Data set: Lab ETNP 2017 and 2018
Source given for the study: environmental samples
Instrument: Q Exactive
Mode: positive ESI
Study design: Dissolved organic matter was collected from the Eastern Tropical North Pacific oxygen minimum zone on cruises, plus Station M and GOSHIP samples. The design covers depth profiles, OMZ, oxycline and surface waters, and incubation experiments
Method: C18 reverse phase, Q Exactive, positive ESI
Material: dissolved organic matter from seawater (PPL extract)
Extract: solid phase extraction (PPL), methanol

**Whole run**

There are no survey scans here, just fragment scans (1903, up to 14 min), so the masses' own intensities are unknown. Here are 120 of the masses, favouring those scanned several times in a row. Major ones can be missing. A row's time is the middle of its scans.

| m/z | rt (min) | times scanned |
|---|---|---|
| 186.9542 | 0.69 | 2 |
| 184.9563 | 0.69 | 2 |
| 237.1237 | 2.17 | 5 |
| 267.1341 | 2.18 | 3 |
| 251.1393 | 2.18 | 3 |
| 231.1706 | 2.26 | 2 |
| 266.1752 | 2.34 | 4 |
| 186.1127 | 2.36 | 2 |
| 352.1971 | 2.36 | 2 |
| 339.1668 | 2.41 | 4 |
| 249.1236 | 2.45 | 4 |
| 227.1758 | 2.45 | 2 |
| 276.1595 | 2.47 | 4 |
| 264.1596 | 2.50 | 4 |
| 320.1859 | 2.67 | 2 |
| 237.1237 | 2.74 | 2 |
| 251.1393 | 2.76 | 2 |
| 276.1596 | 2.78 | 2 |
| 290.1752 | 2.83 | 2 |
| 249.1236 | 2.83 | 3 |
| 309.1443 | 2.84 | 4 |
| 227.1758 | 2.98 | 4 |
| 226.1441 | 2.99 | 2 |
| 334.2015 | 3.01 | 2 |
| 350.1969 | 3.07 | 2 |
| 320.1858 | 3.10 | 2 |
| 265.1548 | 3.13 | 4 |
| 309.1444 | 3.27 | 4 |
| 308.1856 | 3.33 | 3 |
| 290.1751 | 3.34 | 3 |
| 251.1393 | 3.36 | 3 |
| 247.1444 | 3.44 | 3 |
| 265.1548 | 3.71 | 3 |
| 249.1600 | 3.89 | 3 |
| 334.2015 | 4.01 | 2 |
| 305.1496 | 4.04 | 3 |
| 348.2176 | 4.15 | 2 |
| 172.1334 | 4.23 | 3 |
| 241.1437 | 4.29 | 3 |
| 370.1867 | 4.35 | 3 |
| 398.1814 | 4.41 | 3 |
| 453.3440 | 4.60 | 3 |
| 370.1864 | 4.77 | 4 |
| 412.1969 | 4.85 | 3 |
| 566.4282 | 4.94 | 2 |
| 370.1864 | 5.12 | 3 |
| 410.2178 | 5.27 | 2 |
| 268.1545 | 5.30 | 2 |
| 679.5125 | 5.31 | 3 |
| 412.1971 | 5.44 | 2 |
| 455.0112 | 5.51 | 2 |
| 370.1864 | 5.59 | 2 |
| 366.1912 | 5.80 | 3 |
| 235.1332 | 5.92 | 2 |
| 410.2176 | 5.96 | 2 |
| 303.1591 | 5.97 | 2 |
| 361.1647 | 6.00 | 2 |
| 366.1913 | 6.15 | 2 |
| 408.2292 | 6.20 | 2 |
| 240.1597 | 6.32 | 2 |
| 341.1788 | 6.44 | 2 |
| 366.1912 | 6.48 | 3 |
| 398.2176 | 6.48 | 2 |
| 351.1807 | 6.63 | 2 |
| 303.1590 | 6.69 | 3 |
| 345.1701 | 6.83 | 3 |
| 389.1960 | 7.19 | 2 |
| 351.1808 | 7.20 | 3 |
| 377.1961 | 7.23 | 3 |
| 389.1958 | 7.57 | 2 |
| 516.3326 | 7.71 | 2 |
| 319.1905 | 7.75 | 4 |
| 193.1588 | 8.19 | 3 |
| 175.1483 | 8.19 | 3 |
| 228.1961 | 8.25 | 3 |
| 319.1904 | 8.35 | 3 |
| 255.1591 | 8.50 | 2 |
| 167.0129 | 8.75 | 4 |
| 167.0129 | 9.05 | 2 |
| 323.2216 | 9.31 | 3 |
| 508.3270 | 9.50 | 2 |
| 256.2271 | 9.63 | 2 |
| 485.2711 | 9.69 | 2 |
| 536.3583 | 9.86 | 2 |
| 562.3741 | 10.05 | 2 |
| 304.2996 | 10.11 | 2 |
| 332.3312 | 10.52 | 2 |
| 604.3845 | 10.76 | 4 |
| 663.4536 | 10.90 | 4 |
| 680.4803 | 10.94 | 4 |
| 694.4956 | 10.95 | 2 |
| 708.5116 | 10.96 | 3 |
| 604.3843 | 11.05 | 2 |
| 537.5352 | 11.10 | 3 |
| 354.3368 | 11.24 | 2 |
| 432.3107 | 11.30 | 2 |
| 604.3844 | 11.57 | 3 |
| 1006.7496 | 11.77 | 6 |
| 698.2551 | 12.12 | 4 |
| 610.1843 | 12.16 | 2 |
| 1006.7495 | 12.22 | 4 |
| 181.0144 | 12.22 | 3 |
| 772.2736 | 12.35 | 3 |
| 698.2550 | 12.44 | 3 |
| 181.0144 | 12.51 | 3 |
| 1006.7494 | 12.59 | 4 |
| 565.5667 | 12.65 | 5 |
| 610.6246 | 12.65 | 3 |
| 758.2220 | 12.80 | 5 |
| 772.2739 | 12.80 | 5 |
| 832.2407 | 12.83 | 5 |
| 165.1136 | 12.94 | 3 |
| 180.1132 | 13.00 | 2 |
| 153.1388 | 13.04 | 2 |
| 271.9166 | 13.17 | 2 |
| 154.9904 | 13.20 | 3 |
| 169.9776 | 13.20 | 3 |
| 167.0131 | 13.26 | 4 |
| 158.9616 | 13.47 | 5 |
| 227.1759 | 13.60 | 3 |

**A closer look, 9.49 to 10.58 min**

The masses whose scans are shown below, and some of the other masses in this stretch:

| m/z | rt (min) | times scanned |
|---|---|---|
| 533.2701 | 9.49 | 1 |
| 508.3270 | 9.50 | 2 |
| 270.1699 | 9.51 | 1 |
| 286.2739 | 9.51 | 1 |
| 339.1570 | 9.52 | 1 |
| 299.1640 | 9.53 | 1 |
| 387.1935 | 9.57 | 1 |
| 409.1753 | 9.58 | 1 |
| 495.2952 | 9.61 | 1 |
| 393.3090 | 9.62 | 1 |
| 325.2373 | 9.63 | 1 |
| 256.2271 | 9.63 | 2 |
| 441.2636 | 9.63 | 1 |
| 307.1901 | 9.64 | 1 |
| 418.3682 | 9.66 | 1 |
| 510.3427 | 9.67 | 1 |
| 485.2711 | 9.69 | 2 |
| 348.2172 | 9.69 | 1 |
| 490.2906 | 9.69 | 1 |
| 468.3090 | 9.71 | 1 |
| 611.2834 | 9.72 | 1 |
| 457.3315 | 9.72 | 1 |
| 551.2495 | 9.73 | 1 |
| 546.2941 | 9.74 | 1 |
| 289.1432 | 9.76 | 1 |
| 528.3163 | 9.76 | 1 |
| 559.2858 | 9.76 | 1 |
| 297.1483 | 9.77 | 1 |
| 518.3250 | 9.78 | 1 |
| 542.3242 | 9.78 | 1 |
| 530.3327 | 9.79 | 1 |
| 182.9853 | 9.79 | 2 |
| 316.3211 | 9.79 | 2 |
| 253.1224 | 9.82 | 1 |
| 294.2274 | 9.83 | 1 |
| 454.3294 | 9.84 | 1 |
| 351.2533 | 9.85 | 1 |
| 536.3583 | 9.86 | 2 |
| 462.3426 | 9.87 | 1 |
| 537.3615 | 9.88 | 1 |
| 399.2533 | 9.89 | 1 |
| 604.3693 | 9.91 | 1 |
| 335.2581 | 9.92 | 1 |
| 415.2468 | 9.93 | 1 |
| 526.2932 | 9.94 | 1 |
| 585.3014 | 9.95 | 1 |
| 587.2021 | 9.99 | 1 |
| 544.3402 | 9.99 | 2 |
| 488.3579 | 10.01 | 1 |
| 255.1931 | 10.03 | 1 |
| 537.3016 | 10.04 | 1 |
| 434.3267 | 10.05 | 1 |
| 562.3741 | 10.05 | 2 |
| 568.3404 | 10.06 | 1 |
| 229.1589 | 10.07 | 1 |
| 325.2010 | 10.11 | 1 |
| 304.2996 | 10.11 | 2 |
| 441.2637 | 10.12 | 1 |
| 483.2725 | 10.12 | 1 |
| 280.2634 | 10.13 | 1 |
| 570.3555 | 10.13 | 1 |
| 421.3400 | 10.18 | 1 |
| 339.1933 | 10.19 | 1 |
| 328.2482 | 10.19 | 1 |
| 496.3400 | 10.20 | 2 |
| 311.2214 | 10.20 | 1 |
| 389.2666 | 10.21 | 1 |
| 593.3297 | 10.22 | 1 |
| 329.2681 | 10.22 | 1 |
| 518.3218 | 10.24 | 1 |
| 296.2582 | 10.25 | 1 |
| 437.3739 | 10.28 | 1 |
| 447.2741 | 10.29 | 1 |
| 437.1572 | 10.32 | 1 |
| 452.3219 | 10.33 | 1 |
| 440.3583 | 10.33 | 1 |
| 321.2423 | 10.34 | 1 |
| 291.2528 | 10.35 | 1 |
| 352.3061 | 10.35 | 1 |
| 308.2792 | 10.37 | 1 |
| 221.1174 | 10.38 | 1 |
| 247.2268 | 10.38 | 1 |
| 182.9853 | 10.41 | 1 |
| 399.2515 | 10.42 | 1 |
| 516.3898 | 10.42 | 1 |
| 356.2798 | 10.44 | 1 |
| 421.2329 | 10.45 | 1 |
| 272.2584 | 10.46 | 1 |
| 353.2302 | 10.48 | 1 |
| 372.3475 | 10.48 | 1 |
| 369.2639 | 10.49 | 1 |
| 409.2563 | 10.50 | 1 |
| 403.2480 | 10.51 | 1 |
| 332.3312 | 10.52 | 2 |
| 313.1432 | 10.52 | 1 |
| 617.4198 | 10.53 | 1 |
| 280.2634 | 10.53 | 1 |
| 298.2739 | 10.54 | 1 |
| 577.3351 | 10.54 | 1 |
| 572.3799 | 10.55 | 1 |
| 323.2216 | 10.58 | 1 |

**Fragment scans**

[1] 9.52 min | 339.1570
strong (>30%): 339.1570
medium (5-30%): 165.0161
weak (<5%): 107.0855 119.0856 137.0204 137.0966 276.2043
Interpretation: The ion is C19H24NaO4+. Another ion of the same compound would help confirm this.
Peak assignments:
m/z 107.0855 C8H11+
m/z 119.0856 C9H11+
m/z 137.0204 C5H6NaO3+
m/z 137.0966 C9H13O+
m/z 165.0161 C6H6NaO4+
m/z 339.1570 C19H24NaO4+ (precursor)

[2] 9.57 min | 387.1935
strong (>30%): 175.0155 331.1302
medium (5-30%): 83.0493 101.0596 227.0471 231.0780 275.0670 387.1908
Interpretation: Ion formula probably C21H27N2O5+.
Peak assignments:
m/z 83.0493 C5H7O+
m/z 101.0596 C5H9O2+
m/z 275.0670 C13H11N2O5+
m/z 331.1302 C17H19N2O5+
m/z 387.1908 C21H27N2O5+ (precursor)

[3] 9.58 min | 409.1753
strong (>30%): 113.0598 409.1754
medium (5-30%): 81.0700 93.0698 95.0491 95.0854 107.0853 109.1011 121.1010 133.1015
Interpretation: Ion formula probably C21H26N2NaO5+. Another ion of the same compound would help confirm this.
Peak assignments:
m/z 81.0700 C6H9+
m/z 93.0698 C7H9+
m/z 95.0491 C6H7O+
m/z 95.0854 C7H11+
m/z 107.0853 C8H11+
m/z 109.1011 C8H13+
m/z 113.0598 C6H9O2+
m/z 121.1010 C9H13+
m/z 133.1015 C10H13+
m/z 409.1754 C21H26N2NaO5+ (precursor)

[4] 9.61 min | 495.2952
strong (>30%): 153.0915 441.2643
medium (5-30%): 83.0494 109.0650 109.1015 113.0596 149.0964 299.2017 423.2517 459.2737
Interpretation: The ion is C27H43O8+.
Peak assignments:
m/z 83.0494 C5H7O+
m/z 109.0650 C7H9O+
m/z 109.1015 C8H13+
m/z 113.0596 C6H9O2+
m/z 149.0964 C10H13O+
m/z 153.0915 C9H13O2+
m/z 299.2017 C20H27O2+
m/z 423.2517 C27H35O4+
m/z 441.2643 C27H37O5+
m/z 459.2737 C27H39O6+

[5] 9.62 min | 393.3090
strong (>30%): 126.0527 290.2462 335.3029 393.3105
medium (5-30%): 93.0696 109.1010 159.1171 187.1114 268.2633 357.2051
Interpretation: [M+Na]+ of C21H42N2O3; a weak lead is Myristamidopropyl betaine, CCCCCCCCCCCCCC(=O)NCCC[N+](C)(C)CC(=O)[O-] or something close to it.
Peak assignments:
m/z 93.0696 C7H9+
m/z 109.1010 C8H13+
m/z 126.0527 C4H9NNaO2+
m/z 159.1171 C12H15+
m/z 187.1114 C13H15O+
m/z 268.2633 C17H34NO+
m/z 290.2462 C17H33NNaO+
m/z 335.3029 C19H40N2NaO+
m/z 393.3105 C21H42N2NaO3+ (precursor)

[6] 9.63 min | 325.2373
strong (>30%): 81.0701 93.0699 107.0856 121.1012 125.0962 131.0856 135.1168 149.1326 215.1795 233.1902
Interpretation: Likely the lipid MG 16:3 (C19H32O4, [M+H]+).
Peak assignments:
m/z 81.0701 C6H9+
m/z 93.0699 C7H9+
m/z 107.0856 C8H11+
m/z 121.1012 C9H13+
m/z 125.0962 C8H13O+
m/z 131.0856 C10H11+
m/z 135.1168 C10H15+
m/z 149.1326 C11H17+
m/z 215.1795 C16H23+
m/z 233.1902 C16H25O+

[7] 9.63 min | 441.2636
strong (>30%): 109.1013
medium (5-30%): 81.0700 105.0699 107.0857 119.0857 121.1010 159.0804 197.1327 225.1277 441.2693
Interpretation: Ion formula probably C27H37O5+.
Peak assignments:
m/z 81.0700 C6H9+
m/z 105.0699 C8H9+
m/z 107.0857 C8H11+
m/z 109.1013 C8H13+
m/z 119.0857 C9H11+
m/z 121.1010 C9H13+
m/z 159.0804 C11H11O+
m/z 197.1327 C15H17+
m/z 225.1277 C16H17O+

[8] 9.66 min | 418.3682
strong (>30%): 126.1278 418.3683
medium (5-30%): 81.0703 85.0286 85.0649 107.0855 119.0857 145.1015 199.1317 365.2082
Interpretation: The ion is C27H48NO2+.
Peak assignments:
m/z 81.0703 C6H9+
m/z 85.0286 C4H5O2+
m/z 85.0649 C5H9O+
m/z 107.0855 C8H11+
m/z 119.0857 C9H11+
m/z 126.1278 C8H16N+
m/z 145.1015 C11H13+
m/z 418.3683 C27H48NO2+ (precursor)

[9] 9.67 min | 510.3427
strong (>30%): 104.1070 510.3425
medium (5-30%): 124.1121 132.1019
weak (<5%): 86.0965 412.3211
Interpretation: Likely LDGCC 18:4, CCC=CCC=CCC=CCC=CCCCCC(=O)OCC(O)COC(OCC[N+](C)(C)C)C(=O)[O-] or a close isomer (C28H47NO7, [M+H]+).
Peak assignments:
m/z 86.0965 C5H12N+
m/z 104.1070 C5H14NO+
m/z 124.1121 C8H14N+
m/z 132.1019 C6H14NO2+
m/z 412.3211 C27H42NO2+
m/z 510.3425 C28H48NO7+ (precursor)

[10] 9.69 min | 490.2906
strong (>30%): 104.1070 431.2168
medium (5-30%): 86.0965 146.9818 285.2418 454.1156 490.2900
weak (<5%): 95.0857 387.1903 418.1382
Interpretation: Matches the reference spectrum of LPC 14:0: C22H46NO7P, ion [M+Na]+.
Peak assignments:
m/z 86.0965 C5H12N+
m/z 104.1070 C5H14NO+
m/z 146.9818 C2H5NaO4P+
m/z 285.2418 C17H33O3+
m/z 387.1903 C17H33NaO6P+
m/z 431.2168 C19H37NaO7P+
m/z 490.2900 C22H46NNaO7P+ (precursor)

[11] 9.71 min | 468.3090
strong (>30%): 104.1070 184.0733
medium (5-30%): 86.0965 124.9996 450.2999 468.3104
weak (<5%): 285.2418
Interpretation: Appears at about the same time as scan 10, and together they fit one molecule, C22H46NO7P, as [M+Na]+ there and [M+H]+ here. Fragments are those of a lysophosphatidylcholine. Mass fits LPC 14:0, C22H46NO7P, as [M+H]+.
Peak assignments:
m/z 86.0965 C5H12N+
m/z 104.1070 C5H14NO+
m/z 124.9996 C2H6O4P+
m/z 184.0733 C5H15NO4P+
m/z 450.2999 C22H45NO6P+
m/z 468.3104 C22H47NO7P+ (precursor)

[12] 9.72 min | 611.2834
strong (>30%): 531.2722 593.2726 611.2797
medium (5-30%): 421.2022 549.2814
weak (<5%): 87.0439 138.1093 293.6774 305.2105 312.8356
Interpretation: Ion C32H44NaO10+, likely [M+Na]+ of C32H44O10; structure open.
Peak assignments:
m/z 87.0439 C4H7O2+
m/z 305.2105 C19H29O3+
m/z 421.2022 C26H29O5+
m/z 531.2722 C31H40NaO6+
m/z 549.2814 C31H42NaO7+
m/z 593.2726 C32H42NaO9+
m/z 611.2797 C32H44NaO10+ (precursor)

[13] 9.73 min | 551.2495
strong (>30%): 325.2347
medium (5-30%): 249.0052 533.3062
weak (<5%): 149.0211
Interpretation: Likely the lipid SQMG 14:0 (C23H44O11S, [M+Na]+).
Peak assignments:
m/z 325.2347 C17H34NaO4+

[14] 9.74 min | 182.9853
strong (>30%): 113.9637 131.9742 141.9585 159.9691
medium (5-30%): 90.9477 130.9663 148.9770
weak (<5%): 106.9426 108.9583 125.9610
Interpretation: Likely inorganic or metal-containing ion.

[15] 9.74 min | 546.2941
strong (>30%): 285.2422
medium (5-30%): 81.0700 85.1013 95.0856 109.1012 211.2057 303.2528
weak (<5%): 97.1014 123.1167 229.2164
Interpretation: Comes out with scan 13, and together they fit one molecule, C23H44O11S, as [M+Na]+ there and [M+NH4]+ here. Tentatively the lipid SQMG 14:0 (C23H44O11S, [M+NH4]+).
Peak assignments:
m/z 81.0700 C6H9+
m/z 85.1013 C6H13+
m/z 95.0856 C7H11+
m/z 97.1014 C7H13+
m/z 109.1012 C8H13+
m/z 123.1167 C9H15+
m/z 211.2057 C14H27O+
m/z 229.2164 C14H29O2+
m/z 285.2422 C17H33O3+
m/z 303.2528 C17H35O4+

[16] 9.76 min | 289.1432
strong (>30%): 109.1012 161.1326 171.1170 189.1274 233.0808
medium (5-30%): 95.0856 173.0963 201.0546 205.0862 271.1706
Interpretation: The ion is C17H21O4+.
Peak assignments:
m/z 95.0856 C7H11+
m/z 109.1012 C8H13+
m/z 161.1326 C12H17+
m/z 171.1170 C13H15+
m/z 173.0963 C12H13O+
m/z 189.1274 C13H17O+
m/z 201.0546 C12H9O3+
m/z 205.0862 C12H13O3+
m/z 233.0808 C13H13O4+

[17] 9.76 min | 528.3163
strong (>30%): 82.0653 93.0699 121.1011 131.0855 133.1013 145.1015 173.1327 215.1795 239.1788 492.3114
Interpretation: Ion formula probably C27H46NO9+.
Peak assignments:
m/z 93.0699 C7H9+
m/z 121.1011 C9H13+
m/z 131.0855 C10H11+
m/z 133.1013 C10H13+
m/z 145.1015 C11H13+
m/z 173.1327 C13H17+
m/z 215.1795 C16H23+
m/z 239.1788 C18H23+

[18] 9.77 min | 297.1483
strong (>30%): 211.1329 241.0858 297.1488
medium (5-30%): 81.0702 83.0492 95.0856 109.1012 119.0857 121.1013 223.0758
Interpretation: The ion is C19H21O3+.
Peak assignments:
m/z 81.0702 C6H9+
m/z 83.0492 C5H7O+
m/z 95.0856 C7H11+
m/z 109.1012 C8H13+
m/z 119.0857 C9H11+
m/z 121.1013 C9H13+
m/z 223.0758 C15H11O2+
m/z 241.0858 C15H13O3+
m/z 297.1488 C19H21O3+ (precursor)

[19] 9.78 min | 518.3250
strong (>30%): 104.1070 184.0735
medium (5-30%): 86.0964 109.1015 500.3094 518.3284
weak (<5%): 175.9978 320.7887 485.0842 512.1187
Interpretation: lysophosphatidylcholine; LPC 18:3; C26H48NO7P; [M+H]+. Double-bond position and branching are not determined.
Peak assignments:
m/z 86.0964 C5H12N+
m/z 104.1070 C5H14NO+
m/z 109.1015 C8H13+
m/z 184.0735 C5H15NO4P+
m/z 518.3284 C26H49NO7P+ (precursor)

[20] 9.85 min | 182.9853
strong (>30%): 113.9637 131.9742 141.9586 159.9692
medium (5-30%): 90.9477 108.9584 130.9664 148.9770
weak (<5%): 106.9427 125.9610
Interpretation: Likely inorganic or metal-containing ion.

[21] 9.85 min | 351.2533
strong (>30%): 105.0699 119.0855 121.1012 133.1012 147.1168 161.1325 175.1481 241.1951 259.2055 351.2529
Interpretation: The ion is C21H35O4+.
Peak assignments:
m/z 105.0699 C8H9+
m/z 119.0855 C9H11+
m/z 121.1012 C9H13+
m/z 133.1012 C10H13+
m/z 147.1168 C11H15+
m/z 161.1325 C12H17+
m/z 175.1481 C13H19+
m/z 241.1951 C18H25+
m/z 259.2055 C18H27O+
m/z 351.2529 C21H35O4+ (precursor)

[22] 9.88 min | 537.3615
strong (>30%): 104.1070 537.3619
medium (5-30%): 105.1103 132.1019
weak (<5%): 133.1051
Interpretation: Ion formula probably C30H50NO7+. The selected precursor is its M+1 isotope peak.

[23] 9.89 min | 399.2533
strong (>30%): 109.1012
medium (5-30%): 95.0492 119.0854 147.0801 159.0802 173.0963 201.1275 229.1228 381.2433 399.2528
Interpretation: The ion is C25H35O4+.
Peak assignments:
m/z 95.0492 C6H7O+
m/z 109.1012 C8H13+
m/z 119.0854 C9H11+
m/z 147.0801 C10H11O+
m/z 159.0802 C11H11O+
m/z 173.0963 C12H13O+
m/z 201.1275 C14H17O+
m/z 229.1228 C15H17O2+
m/z 381.2433 C25H33O3+
m/z 399.2528 C25H35O4+ (precursor)

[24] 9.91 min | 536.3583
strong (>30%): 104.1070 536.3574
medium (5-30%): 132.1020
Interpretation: [M+H]+ of C30H49NO7; a weak lead is LDGCC 20:5, CCC=CCC=CCC=CCC=CCC=CCCCC(=O)OCC(O)COC(OCC[N+](C)(C)C)C(=O)[O-] or something close to it. A better scan would help confirm this.
Peak assignments:
m/z 104.1070 C5H14NO+
m/z 132.1020 C6H14NO2+
m/z 536.3574 C30H50NO7+ (precursor)

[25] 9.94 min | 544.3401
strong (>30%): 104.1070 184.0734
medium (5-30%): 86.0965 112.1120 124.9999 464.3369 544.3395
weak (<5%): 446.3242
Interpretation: Lipid: LPC 20:4 (C28H50NO7P, [M+H]+).
Peak assignments:
m/z 86.0965 C5H12N+
m/z 104.1070 C5H14NO+
m/z 112.1120 C7H14N+
m/z 124.9999 C2H6O4P+
m/z 184.0734 C5H15NO4P+
m/z 544.3395 C28H51NO7P+ (precursor)

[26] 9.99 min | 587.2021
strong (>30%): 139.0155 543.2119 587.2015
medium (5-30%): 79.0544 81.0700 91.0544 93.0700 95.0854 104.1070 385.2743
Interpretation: Mass differences fit CO2 to 543.2119. Fragments with one fitting formula: 104.1070 C5H14NO+, 95.0854 C7H11+, 93.0700 C7H9+, 91.0544 C7H7+, 81.0700 C6H9+, 79.0544 C6H7+.

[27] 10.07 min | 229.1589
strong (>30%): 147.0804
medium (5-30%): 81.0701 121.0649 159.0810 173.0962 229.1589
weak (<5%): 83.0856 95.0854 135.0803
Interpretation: The ion is C16H21O+.
Peak assignments:
m/z 81.0701 C6H9+
m/z 95.0854 C7H11+
m/z 121.0649 C8H9O+
m/z 147.0804 C10H11O+
m/z 159.0810 C11H11O+
m/z 173.0962 C12H13O+
m/z 229.1589 C16H21O+ (precursor)

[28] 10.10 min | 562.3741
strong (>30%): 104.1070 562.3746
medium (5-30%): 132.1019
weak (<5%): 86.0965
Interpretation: [M+H]+ of C32H51NO7; a weak lead is LDGCC 22:6, CCC=CCC=CCC=CCC=CCC=CCC=CCCC(=O)OCC(O)COC(OCC[N+](C)(C)C)C(=O)[O-] or something close to it. Class: Glycerolipids.
Peak assignments:
m/z 104.1070 C5H14NO+
m/z 132.1019 C6H14NO2+
m/z 562.3746 C32H52NO7+ (precursor)

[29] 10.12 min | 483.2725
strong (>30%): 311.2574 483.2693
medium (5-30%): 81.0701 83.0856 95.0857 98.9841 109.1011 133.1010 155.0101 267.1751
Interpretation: Ion C22H44O9P+, likely [M+H]+ of C22H43O9P; structure open. Class: Glycerophospholipids.
Peak assignments:
m/z 81.0701 C6H9+
m/z 83.0856 C6H11+
m/z 95.0857 C7H11+
m/z 98.9841 H4O4P+
m/z 109.1011 C8H13+
m/z 133.1010 C10H13+
m/z 155.0101 C3H8O5P+
m/z 311.2574 C19H35O3+
m/z 483.2693 C22H44O9P+ (precursor)

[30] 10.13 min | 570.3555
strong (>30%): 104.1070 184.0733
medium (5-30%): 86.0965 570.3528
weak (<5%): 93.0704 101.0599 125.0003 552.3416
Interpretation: [M+H]+ of LPC 22:5, C30H52NO7P (rule-based lipid annotation).
Peak assignments:
m/z 86.0965 C5H12N+
m/z 104.1070 C5H14NO+
m/z 125.0003 C2H6O4P+
m/z 184.0733 C5H15NO4P+
m/z 570.3528 C30H53NO7P+ (precursor)

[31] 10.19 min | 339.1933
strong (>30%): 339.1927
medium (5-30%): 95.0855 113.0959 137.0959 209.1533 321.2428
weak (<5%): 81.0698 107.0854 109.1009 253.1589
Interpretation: The ion is C20H28NaO3+. Another ion of the same compound would help confirm this.
Peak assignments:
m/z 81.0698 C6H9+
m/z 95.0855 C7H11+
m/z 107.0854 C8H11+
m/z 109.1009 C8H13+
m/z 113.0959 C7H13O+
m/z 137.0959 C9H13O+
m/z 209.1533 C13H21O2+
m/z 253.1589 C18H21O+
m/z 339.1927 C20H28NaO3+ (precursor)

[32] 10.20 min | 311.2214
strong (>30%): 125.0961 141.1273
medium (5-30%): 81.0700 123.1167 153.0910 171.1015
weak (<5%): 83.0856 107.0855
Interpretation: Ion formula probably C18H31O4+.
Peak assignments:
m/z 81.0700 C6H9+
m/z 123.1167 C9H15+
m/z 125.0961 C8H13O+
m/z 141.1273 C9H17O+
m/z 153.0910 C9H13O2+
m/z 171.1015 C9H15O3+

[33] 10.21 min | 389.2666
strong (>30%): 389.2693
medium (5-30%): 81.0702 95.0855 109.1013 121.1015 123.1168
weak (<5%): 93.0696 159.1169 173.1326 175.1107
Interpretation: Fragments with one fitting formula: 173.1326 C13H17+, 159.1169 C12H15+, 123.1168 C9H15+, 121.1015 C9H13+, 109.1013 C8H13+, 95.0855 C7H11+, 93.0696 C7H9+, 81.0702 C6H9+.

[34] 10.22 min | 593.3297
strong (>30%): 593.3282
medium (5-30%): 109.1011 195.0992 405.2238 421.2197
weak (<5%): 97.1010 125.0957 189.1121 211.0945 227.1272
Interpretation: Ion formula probably C30H50NaO10+.
Peak assignments:
m/z 97.1010 C7H13+
m/z 109.1011 C8H13+
m/z 125.0957 C8H13O+
m/z 189.1121 C9H17O4+
m/z 195.0992 C9H16NaO3+
m/z 211.0945 C9H16NaO4+
m/z 227.1272 C12H19O4+
m/z 405.2238 C21H34NaO6+
m/z 421.2197 C21H34NaO7+
m/z 593.3282 C30H50NaO10+ (precursor)

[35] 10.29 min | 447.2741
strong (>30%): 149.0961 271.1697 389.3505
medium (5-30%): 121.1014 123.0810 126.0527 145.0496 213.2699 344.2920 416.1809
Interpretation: Ion formula probably C26H39O6+.
Peak assignments:
m/z 121.1014 C9H13+
m/z 123.0810 C8H11O+
m/z 145.0496 C6H9O4+
m/z 149.0961 C10H13O+
m/z 271.1697 C18H23O2+

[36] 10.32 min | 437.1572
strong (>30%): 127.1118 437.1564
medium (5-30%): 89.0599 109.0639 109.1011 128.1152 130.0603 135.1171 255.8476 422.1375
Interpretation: Ion formula probably C23H26NaO7+. Another ion of the same compound would help confirm this.
Peak assignments:
m/z 89.0599 C4H9O2+
m/z 109.0639 C7H9O+
m/z 109.1011 C8H13+
m/z 127.1118 C8H15O+
m/z 135.1171 C10H15+
m/z 437.1564 C23H26NaO7+ (precursor)

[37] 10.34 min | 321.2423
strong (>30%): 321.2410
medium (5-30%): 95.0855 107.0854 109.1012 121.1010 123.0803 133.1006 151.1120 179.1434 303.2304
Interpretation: Ion C20H33O3+, likely [M+H]+ of C20H32O3; structure open.
Ranked candidates for C20H32O3 [M+H]+:
11-(3,4-dimethyl-5-propylfuran-2-yl)undec-10-enoic acid, CCCc1oc(C=CCCCCCCCCC(=O)O)c(C)c1C, p=35%
6-Oxocativic acid, CC1=CC(=O)C2C(C)(C)CCCC2(C)C1CCC(C)CC(=O)O, p=16%
other, p=49%
Peak assignments:
m/z 95.0855 C7H11+
m/z 107.0854 C8H11+
m/z 109.1012 C8H13+
m/z 121.1010 C9H13+
m/z 123.0803 C8H11O+
m/z 133.1006 C10H13+
m/z 151.1120 C10H15O+
m/z 179.1434 C12H19O+
m/z 321.2410 C20H33O3+ (precursor)

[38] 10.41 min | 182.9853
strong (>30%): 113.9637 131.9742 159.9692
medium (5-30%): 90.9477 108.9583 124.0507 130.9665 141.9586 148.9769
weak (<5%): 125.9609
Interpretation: Probably not a sample metabolite as such: iron adduct ion, FeC5H7N2O2+.

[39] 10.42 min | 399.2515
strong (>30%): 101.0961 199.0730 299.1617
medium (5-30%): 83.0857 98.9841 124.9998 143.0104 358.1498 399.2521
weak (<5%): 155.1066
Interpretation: [M+H]+, C18H39O7P, CCCCOCCOP(=O)(OCCOCCCC)OCCOCCCC, Tri(butoxyethyl)phosphate [level 2].
Peak assignments:
m/z 83.0857 C6H11+
m/z 98.9841 H4O4P+
m/z 101.0961 C6H13O+
m/z 124.9998 C2H6O4P+
m/z 143.0104 C2H8O5P+
m/z 199.0730 C6H16O5P+
m/z 299.1617 C12H28O6P+
m/z 399.2521 C18H40O7P+ (precursor)

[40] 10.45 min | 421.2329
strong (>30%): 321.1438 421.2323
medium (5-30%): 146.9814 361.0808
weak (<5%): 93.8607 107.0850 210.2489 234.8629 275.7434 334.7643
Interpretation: Elutes with scan 39, and the two masses fit one molecule, C18H39O7P, as [M+H]+ there and [M+Na]+ here. Tri(butoxyethyl)phosphate, CCCCOCCOP(=O)(OCCOCCCC)OCCOCCCC or a close isomer (C18H39O7P, [M+Na]+).
Ranked candidates for C18H39O7P [M+Na]+:
Tri(butoxyethyl)phosphate, CCCCOCCOP(=O)(OCCOCCCC)OCCOCCCC, p=50%
other, p=50%
Peak assignments:
m/z 107.0850 C8H11+
m/z 146.9814 C2H5NaO4P+
m/z 321.1438 C12H27NaO6P+
m/z 421.2323 C18H39NaO7P+ (precursor)

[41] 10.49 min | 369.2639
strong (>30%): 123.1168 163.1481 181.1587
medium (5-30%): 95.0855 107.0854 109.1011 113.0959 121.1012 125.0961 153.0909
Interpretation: Ion formula probably C21H37O5+.
Peak assignments:
m/z 95.0855 C7H11+
m/z 107.0854 C8H11+
m/z 109.1011 C8H13+
m/z 113.0959 C7H13O+
m/z 121.1012 C9H13+
m/z 123.1168 C9H15+
m/z 125.0961 C8H13O+
m/z 153.0909 C9H13O2+
m/z 163.1481 C12H19+
m/z 181.1587 C12H21O+

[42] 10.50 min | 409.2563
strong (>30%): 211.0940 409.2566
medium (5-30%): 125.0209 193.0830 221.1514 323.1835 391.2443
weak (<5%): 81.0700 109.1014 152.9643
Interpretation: Ion C21H38NaO6+, likely [M+Na]+ of C21H38O6; structure open.
Ranked candidates for C21H38O6 [M+Na]+:
CCC(=O)C(C)C(O)C(C)C(=O)OC1C(C)C(C(C)C)OC(O)(CC)C1C, p=31%
other, p=69%
Peak assignments:
m/z 81.0700 C6H9+
m/z 109.1014 C8H13+
m/z 125.0209 C4H6NaO3+
m/z 193.0830 C9H14NaO3+
m/z 211.0940 C9H16NaO4+
m/z 221.1514 C12H22NaO2+
m/z 323.1835 C16H28NaO5+
m/z 391.2443 C21H36NaO5+
m/z 409.2566 C21H38NaO6+ (precursor)

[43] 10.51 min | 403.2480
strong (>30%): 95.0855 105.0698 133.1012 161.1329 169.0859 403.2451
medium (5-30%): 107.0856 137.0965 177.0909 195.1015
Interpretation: The ion is C24H35O5+.
Peak assignments:
m/z 95.0855 C7H11+
m/z 105.0698 C8H9+
m/z 107.0856 C8H11+
m/z 133.1012 C10H13+
m/z 137.0965 C9H13O+
m/z 161.1329 C12H17+
m/z 169.0859 C9H13O3+
m/z 177.0909 C11H13O2+
m/z 195.1015 C11H15O3+
m/z 403.2451 C24H35O5+ (precursor)

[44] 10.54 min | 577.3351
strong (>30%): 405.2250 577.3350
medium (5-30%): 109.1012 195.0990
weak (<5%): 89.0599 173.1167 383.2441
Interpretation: Ion formula probably C30H50NaO9+.
Peak assignments:
m/z 89.0599 C4H9O2+
m/z 109.1012 C8H13+
m/z 173.1167 C9H17O3+
m/z 195.0990 C9H16NaO3+
m/z 383.2441 C21H35O6+
m/z 405.2250 C21H34NaO6+
m/z 577.3350 C30H50NaO9+ (precursor)

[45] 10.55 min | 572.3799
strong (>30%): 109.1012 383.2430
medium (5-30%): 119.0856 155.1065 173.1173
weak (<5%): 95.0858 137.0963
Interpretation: Ion formula probably C30H54NO9+.
Peak assignments:
m/z 95.0858 C7H11+
m/z 109.1012 C8H13+
m/z 119.0856 C9H11+
m/z 155.1065 C9H15O2+
m/z 173.1173 C9H17O3+
m/z 383.2430 C21H35O6+

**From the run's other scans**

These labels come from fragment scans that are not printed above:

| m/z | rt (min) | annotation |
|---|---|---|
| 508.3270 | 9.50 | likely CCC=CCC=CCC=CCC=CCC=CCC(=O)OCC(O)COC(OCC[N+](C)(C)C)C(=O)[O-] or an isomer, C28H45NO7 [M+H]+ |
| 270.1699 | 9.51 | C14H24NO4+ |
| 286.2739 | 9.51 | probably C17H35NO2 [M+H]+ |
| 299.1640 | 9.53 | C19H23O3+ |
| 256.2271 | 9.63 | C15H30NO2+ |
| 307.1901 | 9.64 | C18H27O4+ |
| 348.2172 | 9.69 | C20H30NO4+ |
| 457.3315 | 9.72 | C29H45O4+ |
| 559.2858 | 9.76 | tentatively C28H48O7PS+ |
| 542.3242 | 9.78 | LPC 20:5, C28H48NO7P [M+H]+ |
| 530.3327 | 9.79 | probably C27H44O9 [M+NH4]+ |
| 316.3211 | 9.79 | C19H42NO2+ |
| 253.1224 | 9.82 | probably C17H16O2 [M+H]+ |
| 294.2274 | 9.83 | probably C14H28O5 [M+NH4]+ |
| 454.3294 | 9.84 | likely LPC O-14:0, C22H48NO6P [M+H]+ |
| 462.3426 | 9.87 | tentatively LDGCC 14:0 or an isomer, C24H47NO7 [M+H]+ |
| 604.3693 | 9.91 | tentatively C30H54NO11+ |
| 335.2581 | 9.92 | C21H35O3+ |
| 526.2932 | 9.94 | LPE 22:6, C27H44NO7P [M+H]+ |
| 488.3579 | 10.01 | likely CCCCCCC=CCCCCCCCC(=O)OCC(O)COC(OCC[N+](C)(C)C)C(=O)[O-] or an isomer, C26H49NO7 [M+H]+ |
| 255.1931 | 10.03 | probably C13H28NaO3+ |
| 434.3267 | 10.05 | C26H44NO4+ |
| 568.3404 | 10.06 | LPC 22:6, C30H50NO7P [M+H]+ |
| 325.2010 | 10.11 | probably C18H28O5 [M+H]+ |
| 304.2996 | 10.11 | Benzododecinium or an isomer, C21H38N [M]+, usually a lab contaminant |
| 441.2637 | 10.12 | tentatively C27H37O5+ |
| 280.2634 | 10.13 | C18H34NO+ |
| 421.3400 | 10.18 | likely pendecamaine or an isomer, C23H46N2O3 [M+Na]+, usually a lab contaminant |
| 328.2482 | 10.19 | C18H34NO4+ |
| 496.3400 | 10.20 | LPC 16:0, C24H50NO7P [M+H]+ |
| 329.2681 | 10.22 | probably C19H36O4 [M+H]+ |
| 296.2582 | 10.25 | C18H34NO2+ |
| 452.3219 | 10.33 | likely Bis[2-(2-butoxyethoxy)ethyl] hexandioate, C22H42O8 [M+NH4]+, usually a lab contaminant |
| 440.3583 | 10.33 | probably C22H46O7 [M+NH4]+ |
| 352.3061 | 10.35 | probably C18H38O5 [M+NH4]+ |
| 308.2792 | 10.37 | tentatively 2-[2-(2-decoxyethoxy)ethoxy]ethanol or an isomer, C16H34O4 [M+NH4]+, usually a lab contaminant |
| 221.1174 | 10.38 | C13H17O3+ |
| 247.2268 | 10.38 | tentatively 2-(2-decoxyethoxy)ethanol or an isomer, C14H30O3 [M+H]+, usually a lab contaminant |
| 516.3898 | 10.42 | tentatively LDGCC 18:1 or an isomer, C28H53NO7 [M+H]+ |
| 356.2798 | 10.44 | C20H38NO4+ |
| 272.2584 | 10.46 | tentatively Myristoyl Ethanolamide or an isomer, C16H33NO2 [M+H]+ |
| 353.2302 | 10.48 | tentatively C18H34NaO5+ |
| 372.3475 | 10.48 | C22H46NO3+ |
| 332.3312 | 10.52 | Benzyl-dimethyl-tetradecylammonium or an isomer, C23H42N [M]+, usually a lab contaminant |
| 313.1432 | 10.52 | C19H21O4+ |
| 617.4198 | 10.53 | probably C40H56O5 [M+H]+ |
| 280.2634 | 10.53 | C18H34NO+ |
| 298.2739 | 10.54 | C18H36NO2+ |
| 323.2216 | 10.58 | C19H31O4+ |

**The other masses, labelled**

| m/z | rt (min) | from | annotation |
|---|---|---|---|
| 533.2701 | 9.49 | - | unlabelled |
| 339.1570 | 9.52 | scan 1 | probably C19H24NaO4+ |
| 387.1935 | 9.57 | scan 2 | tentatively C21H27N2O5+ |
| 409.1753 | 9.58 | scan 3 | tentatively C21H26N2NaO5+ |
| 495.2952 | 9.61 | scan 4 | C27H43O8+ |
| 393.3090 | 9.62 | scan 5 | tentatively Myristamidopropyl betaine or an isomer, C21H42N2O3 [M+Na]+, usually a lab contaminant |
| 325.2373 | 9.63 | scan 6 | likely MG 16:3, C19H32O4 [M+H]+ |
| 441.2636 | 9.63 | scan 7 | tentatively C27H37O5+ |
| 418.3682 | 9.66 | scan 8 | C27H48NO2+ |
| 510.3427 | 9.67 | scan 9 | likely LDGCC 18:4 or an isomer, C28H47NO7 [M+H]+ |
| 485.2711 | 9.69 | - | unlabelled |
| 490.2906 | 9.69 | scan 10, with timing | probably [M+Na]+ of the molecule that gives 468.3090 (LPC 14:0) |
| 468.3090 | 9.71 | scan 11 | LPC 14:0, C22H46NO7P [M+H]+ |
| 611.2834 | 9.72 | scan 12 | probably C32H44O10 [M+Na]+ |
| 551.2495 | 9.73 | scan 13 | likely SQMG 14:0, C23H44O11S [M+Na]+ |
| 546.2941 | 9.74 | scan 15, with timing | probably [M+NH4]+ of the molecule that gives 551.2495 (likely SQMG 14:0) |
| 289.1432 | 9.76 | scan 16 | C17H21O4+ |
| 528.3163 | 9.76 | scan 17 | tentatively C27H46NO9+ |
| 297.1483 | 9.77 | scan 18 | C19H21O3+ |
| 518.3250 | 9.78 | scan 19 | LPC 18:3, C26H48NO7P [M+H]+ |
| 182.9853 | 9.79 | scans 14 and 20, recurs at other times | probably an inorganic or metal-containing ion (perhaps background, or a peak's tail) |
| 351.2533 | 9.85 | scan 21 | C21H35O4+ |
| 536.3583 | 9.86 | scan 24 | tentatively LDGCC 20:5 or an isomer, C30H49NO7 [M+H]+ |
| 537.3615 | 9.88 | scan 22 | perhaps an isotope peak of C30H50NO7+ |
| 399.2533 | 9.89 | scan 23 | C25H35O4+ |
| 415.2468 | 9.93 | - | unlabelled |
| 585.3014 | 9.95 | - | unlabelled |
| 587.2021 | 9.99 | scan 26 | unlabelled |
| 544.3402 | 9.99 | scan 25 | LPC 20:4, C28H50NO7P [M+H]+ |
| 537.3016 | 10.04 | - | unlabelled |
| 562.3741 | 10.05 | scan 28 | tentatively LDGCC 22:6 or an isomer, C32H51NO7 [M+H]+ |
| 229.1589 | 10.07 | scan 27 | C16H21O+ |
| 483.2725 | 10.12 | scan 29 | probably C22H43O9P [M+H]+ |
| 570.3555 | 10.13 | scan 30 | LPC 22:5, C30H52NO7P [M+H]+ |
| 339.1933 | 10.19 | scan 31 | probably C20H28NaO3+ |
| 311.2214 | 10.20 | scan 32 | tentatively C18H31O4+ |
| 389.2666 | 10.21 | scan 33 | unlabelled |
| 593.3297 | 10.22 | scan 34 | tentatively C30H50NaO10+ |
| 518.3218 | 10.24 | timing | probably [M+Na]+ of the molecule that gives 496.3400 (LPC 16:0) |
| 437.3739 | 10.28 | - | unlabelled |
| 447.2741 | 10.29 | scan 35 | tentatively C26H39O6+ |
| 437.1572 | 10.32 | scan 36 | tentatively C23H26NaO7+ |
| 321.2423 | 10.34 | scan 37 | probably C20H32O3 [M+H]+ |
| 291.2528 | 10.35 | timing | probably [M+H]+ of the molecule that gives 308.2792 (tentatively 2-[2-(2-decoxyethoxy)ethoxy]ethanol or an isomer), usually a lab contaminant |
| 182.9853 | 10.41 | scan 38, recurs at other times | probably an iron adduct ion (perhaps background, or a peak's tail) |
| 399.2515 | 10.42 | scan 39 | putatively Tri(butoxyethyl)phosphate, C18H39O7P [M+H]+, usually a lab contaminant |
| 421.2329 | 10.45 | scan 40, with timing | probably [M+Na]+ of the molecule that gives 399.2515 (putatively Tri(butoxyethyl)phosphate), usually a lab contaminant |
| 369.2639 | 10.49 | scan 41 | tentatively C21H37O5+ |
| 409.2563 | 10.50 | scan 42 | probably C21H38O6 [M+Na]+ |
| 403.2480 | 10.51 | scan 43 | C24H35O5+ |
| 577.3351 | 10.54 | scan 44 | tentatively C30H50NaO9+ |
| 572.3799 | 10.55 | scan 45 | tentatively C30H54NO9+ |

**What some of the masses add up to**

- At 9.71 min, 2 masses probably come from one molecule, LPC 14:0 (C22H46NO7P): 468.3090 [M+H]+ and 490.2906 [M+Na]+.
- At 9.73 min, 2 masses probably come from one molecule, likely SQMG 14:0 (C23H44O11S): 551.2495 [M+Na]+ and 546.2941 [M+NH4]+.
- At 10.20 min, 2 masses probably come from one molecule, LPC 16:0 (C24H50NO7P): 496.3400 [M+H]+ and 518.3218 [M+Na]+.
- At 10.37 min, 2 masses probably come from one molecule, tentatively 2-[2-(2-decoxyethoxy)ethoxy]ethanol or an isomer (C16H34O4), usually a lab contaminant: 308.2792 [M+NH4]+ and 291.2528 [M+H]+.
- At 10.42 min, 2 masses probably come from one molecule, putatively Tri(butoxyethyl)phosphate (C18H39O7P), usually a lab contaminant: 399.2515 [M+H]+ and 421.2329 [M+Na]+.